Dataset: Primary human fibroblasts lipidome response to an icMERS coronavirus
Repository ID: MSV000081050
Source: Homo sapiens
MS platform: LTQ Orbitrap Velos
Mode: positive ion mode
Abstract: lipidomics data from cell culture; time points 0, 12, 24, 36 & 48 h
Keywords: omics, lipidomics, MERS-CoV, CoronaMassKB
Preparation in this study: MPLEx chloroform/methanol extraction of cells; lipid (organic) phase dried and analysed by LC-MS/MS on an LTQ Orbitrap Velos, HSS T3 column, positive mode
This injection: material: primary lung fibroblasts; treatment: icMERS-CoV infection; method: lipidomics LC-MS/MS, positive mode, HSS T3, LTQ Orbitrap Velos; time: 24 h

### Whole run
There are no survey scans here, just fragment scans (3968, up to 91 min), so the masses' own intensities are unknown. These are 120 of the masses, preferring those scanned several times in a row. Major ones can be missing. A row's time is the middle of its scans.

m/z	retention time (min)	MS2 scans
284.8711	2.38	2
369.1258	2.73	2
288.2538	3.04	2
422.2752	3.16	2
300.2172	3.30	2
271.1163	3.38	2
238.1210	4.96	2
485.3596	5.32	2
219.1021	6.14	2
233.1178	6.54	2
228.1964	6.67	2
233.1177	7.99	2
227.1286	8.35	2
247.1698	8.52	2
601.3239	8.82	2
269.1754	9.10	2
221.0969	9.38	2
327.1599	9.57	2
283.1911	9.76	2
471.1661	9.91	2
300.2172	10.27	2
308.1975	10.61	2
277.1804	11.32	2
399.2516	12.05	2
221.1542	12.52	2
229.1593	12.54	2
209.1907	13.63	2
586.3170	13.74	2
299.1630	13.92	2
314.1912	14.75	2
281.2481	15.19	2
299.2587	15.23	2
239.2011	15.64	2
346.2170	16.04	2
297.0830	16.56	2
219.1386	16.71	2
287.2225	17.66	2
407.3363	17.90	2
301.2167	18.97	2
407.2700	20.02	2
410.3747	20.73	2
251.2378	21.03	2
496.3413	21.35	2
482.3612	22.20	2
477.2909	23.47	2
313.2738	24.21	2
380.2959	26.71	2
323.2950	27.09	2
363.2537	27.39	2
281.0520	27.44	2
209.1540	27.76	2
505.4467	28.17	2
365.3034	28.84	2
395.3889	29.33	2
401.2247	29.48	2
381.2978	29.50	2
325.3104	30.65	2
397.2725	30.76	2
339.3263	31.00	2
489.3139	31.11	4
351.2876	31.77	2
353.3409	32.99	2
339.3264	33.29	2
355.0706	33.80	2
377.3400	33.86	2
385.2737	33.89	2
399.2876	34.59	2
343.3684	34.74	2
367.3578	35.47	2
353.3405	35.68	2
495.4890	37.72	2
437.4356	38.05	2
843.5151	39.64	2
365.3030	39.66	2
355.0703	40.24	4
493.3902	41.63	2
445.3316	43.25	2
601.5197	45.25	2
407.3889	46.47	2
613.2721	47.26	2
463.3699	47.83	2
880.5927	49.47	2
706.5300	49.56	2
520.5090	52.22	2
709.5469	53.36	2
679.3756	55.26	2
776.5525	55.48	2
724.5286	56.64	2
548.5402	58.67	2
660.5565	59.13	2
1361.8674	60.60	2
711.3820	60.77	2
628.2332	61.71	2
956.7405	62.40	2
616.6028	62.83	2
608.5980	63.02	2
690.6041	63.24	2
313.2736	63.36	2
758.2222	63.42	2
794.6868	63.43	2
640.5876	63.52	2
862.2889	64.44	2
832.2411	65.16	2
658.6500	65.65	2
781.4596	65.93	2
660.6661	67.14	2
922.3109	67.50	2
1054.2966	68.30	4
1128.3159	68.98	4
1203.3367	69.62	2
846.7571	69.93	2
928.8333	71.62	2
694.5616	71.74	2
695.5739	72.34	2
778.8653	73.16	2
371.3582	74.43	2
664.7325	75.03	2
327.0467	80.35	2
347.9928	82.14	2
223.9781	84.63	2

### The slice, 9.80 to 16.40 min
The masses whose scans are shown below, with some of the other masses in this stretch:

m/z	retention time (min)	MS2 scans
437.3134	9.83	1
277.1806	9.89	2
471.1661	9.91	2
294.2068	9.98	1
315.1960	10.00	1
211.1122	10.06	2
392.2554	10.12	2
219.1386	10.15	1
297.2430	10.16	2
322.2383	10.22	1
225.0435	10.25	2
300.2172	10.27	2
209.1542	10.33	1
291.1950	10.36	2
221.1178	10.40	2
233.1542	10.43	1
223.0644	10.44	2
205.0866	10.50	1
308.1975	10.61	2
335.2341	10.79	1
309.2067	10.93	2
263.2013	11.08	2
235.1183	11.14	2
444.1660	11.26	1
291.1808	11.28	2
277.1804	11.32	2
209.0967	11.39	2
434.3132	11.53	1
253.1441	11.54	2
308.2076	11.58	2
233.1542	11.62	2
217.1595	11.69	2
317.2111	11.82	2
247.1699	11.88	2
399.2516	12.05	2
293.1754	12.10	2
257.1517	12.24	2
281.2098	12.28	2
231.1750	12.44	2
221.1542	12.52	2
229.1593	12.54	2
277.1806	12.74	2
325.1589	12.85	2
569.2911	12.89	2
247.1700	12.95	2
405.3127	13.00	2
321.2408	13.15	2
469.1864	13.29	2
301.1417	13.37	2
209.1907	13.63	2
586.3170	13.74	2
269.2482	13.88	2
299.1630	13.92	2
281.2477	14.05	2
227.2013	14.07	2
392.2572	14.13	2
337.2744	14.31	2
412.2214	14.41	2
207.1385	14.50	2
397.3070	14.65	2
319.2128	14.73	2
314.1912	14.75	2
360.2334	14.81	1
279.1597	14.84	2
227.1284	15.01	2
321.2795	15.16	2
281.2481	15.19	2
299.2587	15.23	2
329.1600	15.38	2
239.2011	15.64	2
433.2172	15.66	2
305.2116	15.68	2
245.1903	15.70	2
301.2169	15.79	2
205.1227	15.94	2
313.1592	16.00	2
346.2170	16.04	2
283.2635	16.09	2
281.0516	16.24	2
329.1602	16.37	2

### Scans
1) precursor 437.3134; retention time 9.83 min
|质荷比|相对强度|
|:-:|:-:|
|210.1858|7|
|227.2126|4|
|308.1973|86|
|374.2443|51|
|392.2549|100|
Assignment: Neutral losses: C2H7N to 392.2549. Peaks explained: 392.2549 C21H34N3O4+, 374.2443 C21H32N3O3+, 308.1973 C16H26N3O3+, 210.1858 C13H24NO+. Ion formula probably C23H41N4O4+. Estimated probability 0.54.

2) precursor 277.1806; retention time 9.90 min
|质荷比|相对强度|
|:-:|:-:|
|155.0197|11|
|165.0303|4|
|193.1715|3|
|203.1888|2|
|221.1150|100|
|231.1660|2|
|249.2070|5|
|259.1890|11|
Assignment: Ion formula C17H25O3+; adduct and structure open. This scan alone may not settle the call.

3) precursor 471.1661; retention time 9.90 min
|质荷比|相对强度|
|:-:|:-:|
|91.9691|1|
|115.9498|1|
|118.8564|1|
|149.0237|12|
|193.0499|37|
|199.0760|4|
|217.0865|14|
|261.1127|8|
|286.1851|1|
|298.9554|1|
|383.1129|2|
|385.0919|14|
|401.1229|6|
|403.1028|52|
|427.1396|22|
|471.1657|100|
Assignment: Neutral losses: C5H8 to 403.1028. Peaks explained: 427.1396 C23H23O8+, 403.1028 C20H19O9+, 193.0499 C10H9O4+. Ion formula probably C25H27O9+. Estimated probability 0.54.
Candidates for C25H26O9 [M+H]+, with the chance of each: O=C1OCCCCCOC(=O)c2ccc(cc2)C(=O)OCCOCCOC(=O)c2ccc1cc2 (in silico), p=9% | CC1(C)COC(=O)c2ccc(cc2)C(=O)OCCOCCOC(=O)c2ccc(cc2)C(=O)OC1 (in silico), p=3% | none of these, p=88%

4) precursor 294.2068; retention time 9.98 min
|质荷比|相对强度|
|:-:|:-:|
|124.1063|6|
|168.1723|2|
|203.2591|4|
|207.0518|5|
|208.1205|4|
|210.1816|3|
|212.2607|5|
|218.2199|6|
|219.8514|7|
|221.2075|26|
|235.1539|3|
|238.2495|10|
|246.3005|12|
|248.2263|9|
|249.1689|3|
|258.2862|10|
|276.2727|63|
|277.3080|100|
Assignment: Ion formula probably C17H28NO3+. Much of the strong signal is not assigned to this ion.

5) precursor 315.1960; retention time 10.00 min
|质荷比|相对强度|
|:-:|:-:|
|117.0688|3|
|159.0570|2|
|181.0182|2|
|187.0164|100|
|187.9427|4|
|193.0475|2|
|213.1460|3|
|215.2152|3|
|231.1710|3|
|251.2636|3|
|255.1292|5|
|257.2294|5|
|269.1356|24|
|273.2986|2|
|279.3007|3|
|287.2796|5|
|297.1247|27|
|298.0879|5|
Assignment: Ion formula C20H27O3+; adduct and structure open. This scan alone may not settle the call. Much of the strong signal is not assigned to this ion.

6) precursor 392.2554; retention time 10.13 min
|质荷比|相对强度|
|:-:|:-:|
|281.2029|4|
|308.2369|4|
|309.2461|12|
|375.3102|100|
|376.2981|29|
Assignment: Ion formula C21H34N3O4+; adduct and structure open. This scan alone may not settle the call. Much of the strong signal is not assigned to this ion.

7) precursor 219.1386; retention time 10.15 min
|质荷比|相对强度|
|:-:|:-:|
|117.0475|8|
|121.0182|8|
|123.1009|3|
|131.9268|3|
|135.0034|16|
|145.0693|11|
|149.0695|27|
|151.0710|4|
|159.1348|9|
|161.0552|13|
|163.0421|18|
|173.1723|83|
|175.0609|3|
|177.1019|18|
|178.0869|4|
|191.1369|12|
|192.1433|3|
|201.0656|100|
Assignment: Ion formula C14H19O2+; adduct and structure open. This scan alone may not settle the call. Much of the strong signal is not assigned to this ion.

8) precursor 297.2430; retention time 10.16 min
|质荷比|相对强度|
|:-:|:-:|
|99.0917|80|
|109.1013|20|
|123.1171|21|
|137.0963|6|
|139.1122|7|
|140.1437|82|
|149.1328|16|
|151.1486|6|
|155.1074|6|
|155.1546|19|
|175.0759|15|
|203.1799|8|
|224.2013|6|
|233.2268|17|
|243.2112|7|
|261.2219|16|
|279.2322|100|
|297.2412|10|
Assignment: Neutral losses: H2O to 279.2322, 2 H2O to 261.2219, CH2O2 + H2O to 233.2268. Fragments: 279.2322 C18H31O2+, 261.2219 C18H29O+, 233.2268 C17H29+, 149.1328 C11H17+, 123.1171 C9H15+, 109.1013 C8H13+. Ion formula C18H33O3+; adduct and structure open.

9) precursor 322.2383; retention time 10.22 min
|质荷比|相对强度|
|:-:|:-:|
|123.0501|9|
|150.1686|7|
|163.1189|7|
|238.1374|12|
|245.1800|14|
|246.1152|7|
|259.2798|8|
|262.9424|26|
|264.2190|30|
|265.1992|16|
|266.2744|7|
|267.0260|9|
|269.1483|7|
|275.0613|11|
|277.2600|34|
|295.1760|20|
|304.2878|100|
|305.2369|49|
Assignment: Ion formula probably C19H32NO3+. Much of the strong signal is not assigned to this ion.

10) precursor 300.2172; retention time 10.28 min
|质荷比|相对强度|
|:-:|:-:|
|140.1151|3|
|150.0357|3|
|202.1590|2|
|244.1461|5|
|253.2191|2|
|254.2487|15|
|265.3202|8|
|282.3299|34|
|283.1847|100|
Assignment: Ion formula probably C16H30NO4+. Much of the strong signal is not assigned to this ion.

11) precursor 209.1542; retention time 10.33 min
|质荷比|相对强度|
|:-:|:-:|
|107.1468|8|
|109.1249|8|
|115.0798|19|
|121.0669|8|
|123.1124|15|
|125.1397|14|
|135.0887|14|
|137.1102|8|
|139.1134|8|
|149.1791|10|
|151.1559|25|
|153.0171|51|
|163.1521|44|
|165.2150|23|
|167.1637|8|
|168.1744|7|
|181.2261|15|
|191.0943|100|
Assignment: Ion formula C13H21O2+; adduct and structure open. This scan alone may not settle the call. Much of the strong signal is not assigned to this ion.

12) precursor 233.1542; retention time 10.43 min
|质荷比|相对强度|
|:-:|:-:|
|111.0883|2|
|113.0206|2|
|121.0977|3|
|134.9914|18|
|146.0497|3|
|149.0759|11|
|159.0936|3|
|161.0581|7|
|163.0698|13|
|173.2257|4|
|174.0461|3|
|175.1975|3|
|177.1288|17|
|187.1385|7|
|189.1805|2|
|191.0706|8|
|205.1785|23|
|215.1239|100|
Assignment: Ion formula probably C15H21O2+. This scan alone may not settle the call. Much of the strong signal is not assigned to this ion.

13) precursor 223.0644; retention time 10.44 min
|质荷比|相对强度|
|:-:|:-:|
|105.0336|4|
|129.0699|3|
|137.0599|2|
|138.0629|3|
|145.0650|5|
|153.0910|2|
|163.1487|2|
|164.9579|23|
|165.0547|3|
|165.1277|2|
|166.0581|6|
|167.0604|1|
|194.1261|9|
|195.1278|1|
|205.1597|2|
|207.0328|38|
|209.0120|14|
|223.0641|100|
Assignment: Likely siloxane background ion. This scan alone may not settle the call. Estimated probability 0.93.

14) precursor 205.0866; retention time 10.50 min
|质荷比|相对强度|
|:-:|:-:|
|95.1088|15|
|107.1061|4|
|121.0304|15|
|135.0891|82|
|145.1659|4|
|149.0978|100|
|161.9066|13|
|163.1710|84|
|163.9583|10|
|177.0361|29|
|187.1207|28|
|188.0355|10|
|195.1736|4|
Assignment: Ion formula probably C12H13O3+. This scan alone may not settle the call. Much of the strong signal is not assigned to this ion.

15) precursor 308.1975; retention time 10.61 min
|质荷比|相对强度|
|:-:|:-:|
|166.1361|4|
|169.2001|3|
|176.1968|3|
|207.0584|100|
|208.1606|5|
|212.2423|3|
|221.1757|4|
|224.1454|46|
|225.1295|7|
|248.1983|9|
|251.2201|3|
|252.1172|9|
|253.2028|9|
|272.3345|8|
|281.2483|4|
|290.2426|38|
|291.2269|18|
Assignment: Ion formula C16H26N3O3+; adduct and structure open. This scan alone may not settle the call. Much of the strong signal is not assigned to this ion.

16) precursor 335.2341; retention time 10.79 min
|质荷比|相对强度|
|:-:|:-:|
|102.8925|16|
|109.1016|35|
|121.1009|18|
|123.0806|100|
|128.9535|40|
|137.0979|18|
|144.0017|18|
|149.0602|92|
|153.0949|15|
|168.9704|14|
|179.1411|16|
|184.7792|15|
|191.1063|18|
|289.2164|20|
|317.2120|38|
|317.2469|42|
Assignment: Small ions: 123.0806 C8H11O+, 121.1009 C9H13+, 109.1016 C8H13+.

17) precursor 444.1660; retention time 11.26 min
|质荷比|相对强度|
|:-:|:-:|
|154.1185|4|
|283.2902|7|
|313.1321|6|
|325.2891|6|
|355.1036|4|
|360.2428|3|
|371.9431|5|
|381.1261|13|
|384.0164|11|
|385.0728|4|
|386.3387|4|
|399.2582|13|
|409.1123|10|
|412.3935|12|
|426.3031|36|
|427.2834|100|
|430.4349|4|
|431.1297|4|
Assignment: Ion formula C23H26NO8+; adduct and structure open. This scan alone may not settle the call. Much of the strong signal is not assigned to this ion.

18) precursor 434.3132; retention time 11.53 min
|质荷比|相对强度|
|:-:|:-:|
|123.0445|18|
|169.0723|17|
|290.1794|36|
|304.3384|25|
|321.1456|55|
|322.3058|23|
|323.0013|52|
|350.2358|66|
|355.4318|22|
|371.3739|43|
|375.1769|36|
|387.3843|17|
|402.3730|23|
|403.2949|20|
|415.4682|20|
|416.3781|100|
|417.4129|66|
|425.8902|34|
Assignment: Small ions: 123.0445 C7H7O2+.

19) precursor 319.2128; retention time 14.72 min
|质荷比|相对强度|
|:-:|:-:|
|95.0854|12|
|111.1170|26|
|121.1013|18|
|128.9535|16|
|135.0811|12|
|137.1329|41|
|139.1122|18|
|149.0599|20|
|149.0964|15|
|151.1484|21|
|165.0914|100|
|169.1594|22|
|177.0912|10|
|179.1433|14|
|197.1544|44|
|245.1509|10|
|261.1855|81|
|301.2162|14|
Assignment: Small ions: 169.1594 C11H21O+, 151.1484 C11H19+, 139.1122 C9H15O+, 137.1329 C10H17+, 111.1170 C8H15+. Ranked ion formulas (unconfirmed): C17H27N4O2+, score 0.25.

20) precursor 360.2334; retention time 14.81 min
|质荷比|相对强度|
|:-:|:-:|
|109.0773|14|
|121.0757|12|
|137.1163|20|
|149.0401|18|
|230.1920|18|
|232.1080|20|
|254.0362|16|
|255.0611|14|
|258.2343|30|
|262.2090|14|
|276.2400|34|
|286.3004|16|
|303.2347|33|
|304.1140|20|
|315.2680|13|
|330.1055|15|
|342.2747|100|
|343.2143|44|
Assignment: Small ions: 121.0757 C7H9N2+.

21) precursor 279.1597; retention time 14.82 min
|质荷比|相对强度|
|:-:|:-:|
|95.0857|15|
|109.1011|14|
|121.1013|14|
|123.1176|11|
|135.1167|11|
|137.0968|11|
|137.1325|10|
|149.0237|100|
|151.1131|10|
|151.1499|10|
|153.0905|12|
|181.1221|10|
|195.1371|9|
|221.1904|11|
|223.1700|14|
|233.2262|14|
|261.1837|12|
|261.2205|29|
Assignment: C16H23O4+; most likely C16H22O4 as [M+H]+. No structure assigned. Estimated probability 0.84. Class: Benzene and substituted derivatives.
Candidates for C16H22O4 [M+H]+, with the chance of each: Dibutyl phthalate, CCCCOC(=O)c1ccccc1C(=O)OCCCC, p=9% | Diisobutyl phthalate, CC(C)COC(=O)c1ccccc1C(=O)OCC(C)C, p=3% | none of these, p=88%

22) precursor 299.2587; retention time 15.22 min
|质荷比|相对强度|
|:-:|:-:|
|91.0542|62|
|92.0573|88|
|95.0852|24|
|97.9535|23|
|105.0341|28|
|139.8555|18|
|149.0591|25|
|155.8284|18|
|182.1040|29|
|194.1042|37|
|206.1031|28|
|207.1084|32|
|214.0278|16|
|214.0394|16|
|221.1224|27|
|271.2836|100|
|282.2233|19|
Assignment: Ion formula C18H35O3+; adduct and structure open. This scan alone may not settle the call.

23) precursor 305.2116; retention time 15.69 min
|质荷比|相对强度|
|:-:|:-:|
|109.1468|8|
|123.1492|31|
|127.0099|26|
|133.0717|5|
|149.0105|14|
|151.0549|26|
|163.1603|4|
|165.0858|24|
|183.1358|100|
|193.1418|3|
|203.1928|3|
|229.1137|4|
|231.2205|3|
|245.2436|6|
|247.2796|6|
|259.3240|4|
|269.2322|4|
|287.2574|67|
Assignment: Ion formula C19H29O3+; adduct and structure open. This scan alone may not settle the call. Much of the strong signal is not assigned to this ion.

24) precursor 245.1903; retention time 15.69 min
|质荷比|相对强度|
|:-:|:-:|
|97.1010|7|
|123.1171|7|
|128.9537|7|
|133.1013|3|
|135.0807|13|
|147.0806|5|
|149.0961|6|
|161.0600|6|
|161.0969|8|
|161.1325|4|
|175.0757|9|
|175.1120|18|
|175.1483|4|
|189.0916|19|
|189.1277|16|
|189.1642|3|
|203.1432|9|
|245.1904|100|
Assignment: Neutral losses: C3H6 to 203.1432, C4H8 to 189.1277. Fragment formulas: 203.1432 C14H19O+, 189.1277 C13H17O+, 175.1120 C12H15O+, 161.0969 C11H13O+, 135.0807 C9H11O+, 123.1171 C9H15+. Ion formula C17H25O+; adduct and structure open. Estimated probability 0.93.

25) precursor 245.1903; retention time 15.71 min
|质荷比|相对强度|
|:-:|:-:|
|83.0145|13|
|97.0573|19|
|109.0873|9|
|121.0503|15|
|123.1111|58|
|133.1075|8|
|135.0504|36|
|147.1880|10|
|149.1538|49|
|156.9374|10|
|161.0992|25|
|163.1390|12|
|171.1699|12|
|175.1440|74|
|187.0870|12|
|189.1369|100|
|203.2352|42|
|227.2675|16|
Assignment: Ion formula C17H25O+; adduct and structure open. This scan alone may not settle the call. Much of the strong signal is not assigned to this ion.

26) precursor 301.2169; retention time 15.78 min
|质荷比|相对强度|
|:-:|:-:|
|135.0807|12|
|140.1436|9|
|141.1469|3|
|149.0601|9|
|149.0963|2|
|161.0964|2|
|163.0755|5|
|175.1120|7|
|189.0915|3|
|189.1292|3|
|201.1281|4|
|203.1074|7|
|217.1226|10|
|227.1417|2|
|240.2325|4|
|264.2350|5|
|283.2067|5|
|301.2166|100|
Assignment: Neutral losses: H2O to 283.2067. Fragment formulas: 217.1226 C14H17O2+, 149.0601 C9H9O2+, 135.0807 C9H11O+. C20H29O2+; most likely C20H28O2 as [M+H]+. No structure assigned. Estimated probability 0.79.

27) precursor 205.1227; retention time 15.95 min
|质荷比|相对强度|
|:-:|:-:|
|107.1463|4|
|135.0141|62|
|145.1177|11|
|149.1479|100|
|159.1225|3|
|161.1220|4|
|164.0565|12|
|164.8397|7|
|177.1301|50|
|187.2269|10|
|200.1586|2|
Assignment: Ion formula C13H17O2+; adduct and structure open. This scan alone may not settle the call. Much of the strong signal is not assigned to this ion.

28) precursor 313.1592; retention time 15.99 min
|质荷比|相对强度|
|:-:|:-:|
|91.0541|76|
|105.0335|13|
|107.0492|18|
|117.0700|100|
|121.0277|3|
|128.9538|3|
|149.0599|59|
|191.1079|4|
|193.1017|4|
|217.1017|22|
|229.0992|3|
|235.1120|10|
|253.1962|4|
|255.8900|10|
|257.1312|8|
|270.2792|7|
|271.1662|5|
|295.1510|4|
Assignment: Neutral losses: C6H6 to 235.1120. Ion formula probably C23H21O+. The call may need more than this one scan. Estimated probability 0.70.
Candidates for C23H20O [M+H]+, with the chance of each: 1,3,5-triphenylpent-4-en-1-one, O=C(CC(C=Cc1ccccc1)c1ccccc1)c1ccccc1, p=11% | none of these, p=89%

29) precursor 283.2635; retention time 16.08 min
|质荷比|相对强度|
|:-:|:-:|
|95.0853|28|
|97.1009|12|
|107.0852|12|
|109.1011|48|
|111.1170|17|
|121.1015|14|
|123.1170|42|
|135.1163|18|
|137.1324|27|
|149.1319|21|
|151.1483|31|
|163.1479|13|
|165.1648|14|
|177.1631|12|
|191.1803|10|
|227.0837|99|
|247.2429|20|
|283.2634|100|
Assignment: Neutral losses: 2 H2O to 247.2429. Fragments: 151.1483 C11H19+, 149.1319 C11H17+, 137.1324 C10H17+, 123.1170 C9H15+, 109.1011 C8H13+, 95.0853 C7H11+. C18H35O2+; most likely C18H34O2 as [M+H]+. No structure assigned. Estimated probability 0.75.

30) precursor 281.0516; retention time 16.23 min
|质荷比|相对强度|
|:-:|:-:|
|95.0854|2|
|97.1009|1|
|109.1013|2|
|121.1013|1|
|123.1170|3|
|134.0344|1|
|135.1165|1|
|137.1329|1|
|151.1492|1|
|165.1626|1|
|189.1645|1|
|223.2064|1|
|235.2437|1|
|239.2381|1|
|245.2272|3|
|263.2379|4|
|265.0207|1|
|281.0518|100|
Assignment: Not annotated.

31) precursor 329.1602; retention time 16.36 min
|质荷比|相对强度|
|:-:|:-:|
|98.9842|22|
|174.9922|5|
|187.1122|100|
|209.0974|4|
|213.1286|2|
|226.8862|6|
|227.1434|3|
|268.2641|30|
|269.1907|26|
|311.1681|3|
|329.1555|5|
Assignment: Ion formula probably C16H25O7+. The call may need more than this one scan. Estimated probability 0.56.

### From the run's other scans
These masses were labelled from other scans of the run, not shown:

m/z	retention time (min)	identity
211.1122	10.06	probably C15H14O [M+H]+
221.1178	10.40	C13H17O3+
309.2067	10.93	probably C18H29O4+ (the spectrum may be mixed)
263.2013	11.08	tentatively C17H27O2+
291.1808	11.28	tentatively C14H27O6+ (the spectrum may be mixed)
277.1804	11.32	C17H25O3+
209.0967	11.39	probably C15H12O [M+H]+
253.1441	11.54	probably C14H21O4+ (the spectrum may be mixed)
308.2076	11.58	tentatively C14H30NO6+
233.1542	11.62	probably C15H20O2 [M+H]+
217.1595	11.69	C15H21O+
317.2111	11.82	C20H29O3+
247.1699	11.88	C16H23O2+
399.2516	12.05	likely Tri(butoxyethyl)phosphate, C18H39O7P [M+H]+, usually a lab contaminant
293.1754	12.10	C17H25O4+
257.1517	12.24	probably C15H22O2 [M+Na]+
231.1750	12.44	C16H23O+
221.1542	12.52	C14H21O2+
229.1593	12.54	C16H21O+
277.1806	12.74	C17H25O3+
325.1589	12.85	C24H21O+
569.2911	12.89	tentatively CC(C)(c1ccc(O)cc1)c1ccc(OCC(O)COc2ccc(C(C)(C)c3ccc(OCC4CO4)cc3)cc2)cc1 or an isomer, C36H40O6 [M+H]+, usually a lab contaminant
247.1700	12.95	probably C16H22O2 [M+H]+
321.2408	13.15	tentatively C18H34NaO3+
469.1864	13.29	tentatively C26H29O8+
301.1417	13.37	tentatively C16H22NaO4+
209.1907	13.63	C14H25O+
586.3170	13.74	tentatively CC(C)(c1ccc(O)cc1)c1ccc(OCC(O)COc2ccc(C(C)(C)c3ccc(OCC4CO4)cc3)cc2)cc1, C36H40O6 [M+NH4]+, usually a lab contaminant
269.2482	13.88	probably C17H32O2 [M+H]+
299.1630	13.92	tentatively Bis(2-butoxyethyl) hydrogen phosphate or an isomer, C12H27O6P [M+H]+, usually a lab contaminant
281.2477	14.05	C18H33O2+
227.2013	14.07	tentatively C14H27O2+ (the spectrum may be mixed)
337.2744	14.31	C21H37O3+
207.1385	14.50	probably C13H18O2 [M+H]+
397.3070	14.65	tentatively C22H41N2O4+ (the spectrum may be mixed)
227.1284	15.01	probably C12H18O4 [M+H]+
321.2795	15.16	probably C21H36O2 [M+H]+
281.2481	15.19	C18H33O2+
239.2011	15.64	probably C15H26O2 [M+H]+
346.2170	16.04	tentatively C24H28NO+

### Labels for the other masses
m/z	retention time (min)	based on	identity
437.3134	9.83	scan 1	tentatively C23H41N4O4+
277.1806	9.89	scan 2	probably C17H25O3+
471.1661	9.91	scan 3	tentatively C25H27O9+
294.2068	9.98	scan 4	tentatively C17H28NO3+ (the spectrum may be mixed)
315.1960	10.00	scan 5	probably C20H27O3+ (the spectrum may be mixed)
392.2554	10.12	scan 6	probably C21H34N3O4+ (the spectrum may be mixed)
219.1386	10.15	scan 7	probably C14H19O2+ (the spectrum may be mixed)
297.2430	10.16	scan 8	probably C18H33O3+
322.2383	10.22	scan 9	tentatively C19H32NO3+ (the spectrum may be mixed)
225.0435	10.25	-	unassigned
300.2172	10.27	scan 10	tentatively C16H30NO4+ (the spectrum may be mixed)
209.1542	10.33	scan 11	probably C13H21O2+ (the spectrum may be mixed)
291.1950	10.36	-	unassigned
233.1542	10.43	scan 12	tentatively C15H21O2+ (the spectrum may be mixed)
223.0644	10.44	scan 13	probably a siloxane background ion
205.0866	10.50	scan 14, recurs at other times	tentatively C12H13O3+ (the spectrum may be mixed) (perhaps background, or a peak's tail)
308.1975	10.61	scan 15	probably C16H26N3O3+ (the spectrum may be mixed)
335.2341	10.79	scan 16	unassigned
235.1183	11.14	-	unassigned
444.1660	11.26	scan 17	probably C23H26NO8+ (the spectrum may be mixed)
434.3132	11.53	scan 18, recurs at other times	unassigned (perhaps background, or a peak's tail)
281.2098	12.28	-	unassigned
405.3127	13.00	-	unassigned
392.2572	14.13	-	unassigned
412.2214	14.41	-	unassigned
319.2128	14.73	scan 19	unassigned
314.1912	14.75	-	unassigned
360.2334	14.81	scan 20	unassigned
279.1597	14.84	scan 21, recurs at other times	probably C16H22O4 [M+H]+ (perhaps background, or a peak's tail)
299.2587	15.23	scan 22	probably C18H35O3+
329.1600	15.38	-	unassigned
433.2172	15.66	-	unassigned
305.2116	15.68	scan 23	probably C19H29O3+ (the spectrum may be mixed)
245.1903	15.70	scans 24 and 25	C17H25O+
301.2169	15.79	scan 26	probably C20H28O2 [M+H]+
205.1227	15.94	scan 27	probably C13H17O2+ (the spectrum may be mixed)
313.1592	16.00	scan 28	tentatively C23H21O+
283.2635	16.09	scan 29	probably C18H34O2 [M+H]+
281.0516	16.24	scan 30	unassigned
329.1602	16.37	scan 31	tentatively C16H25O7+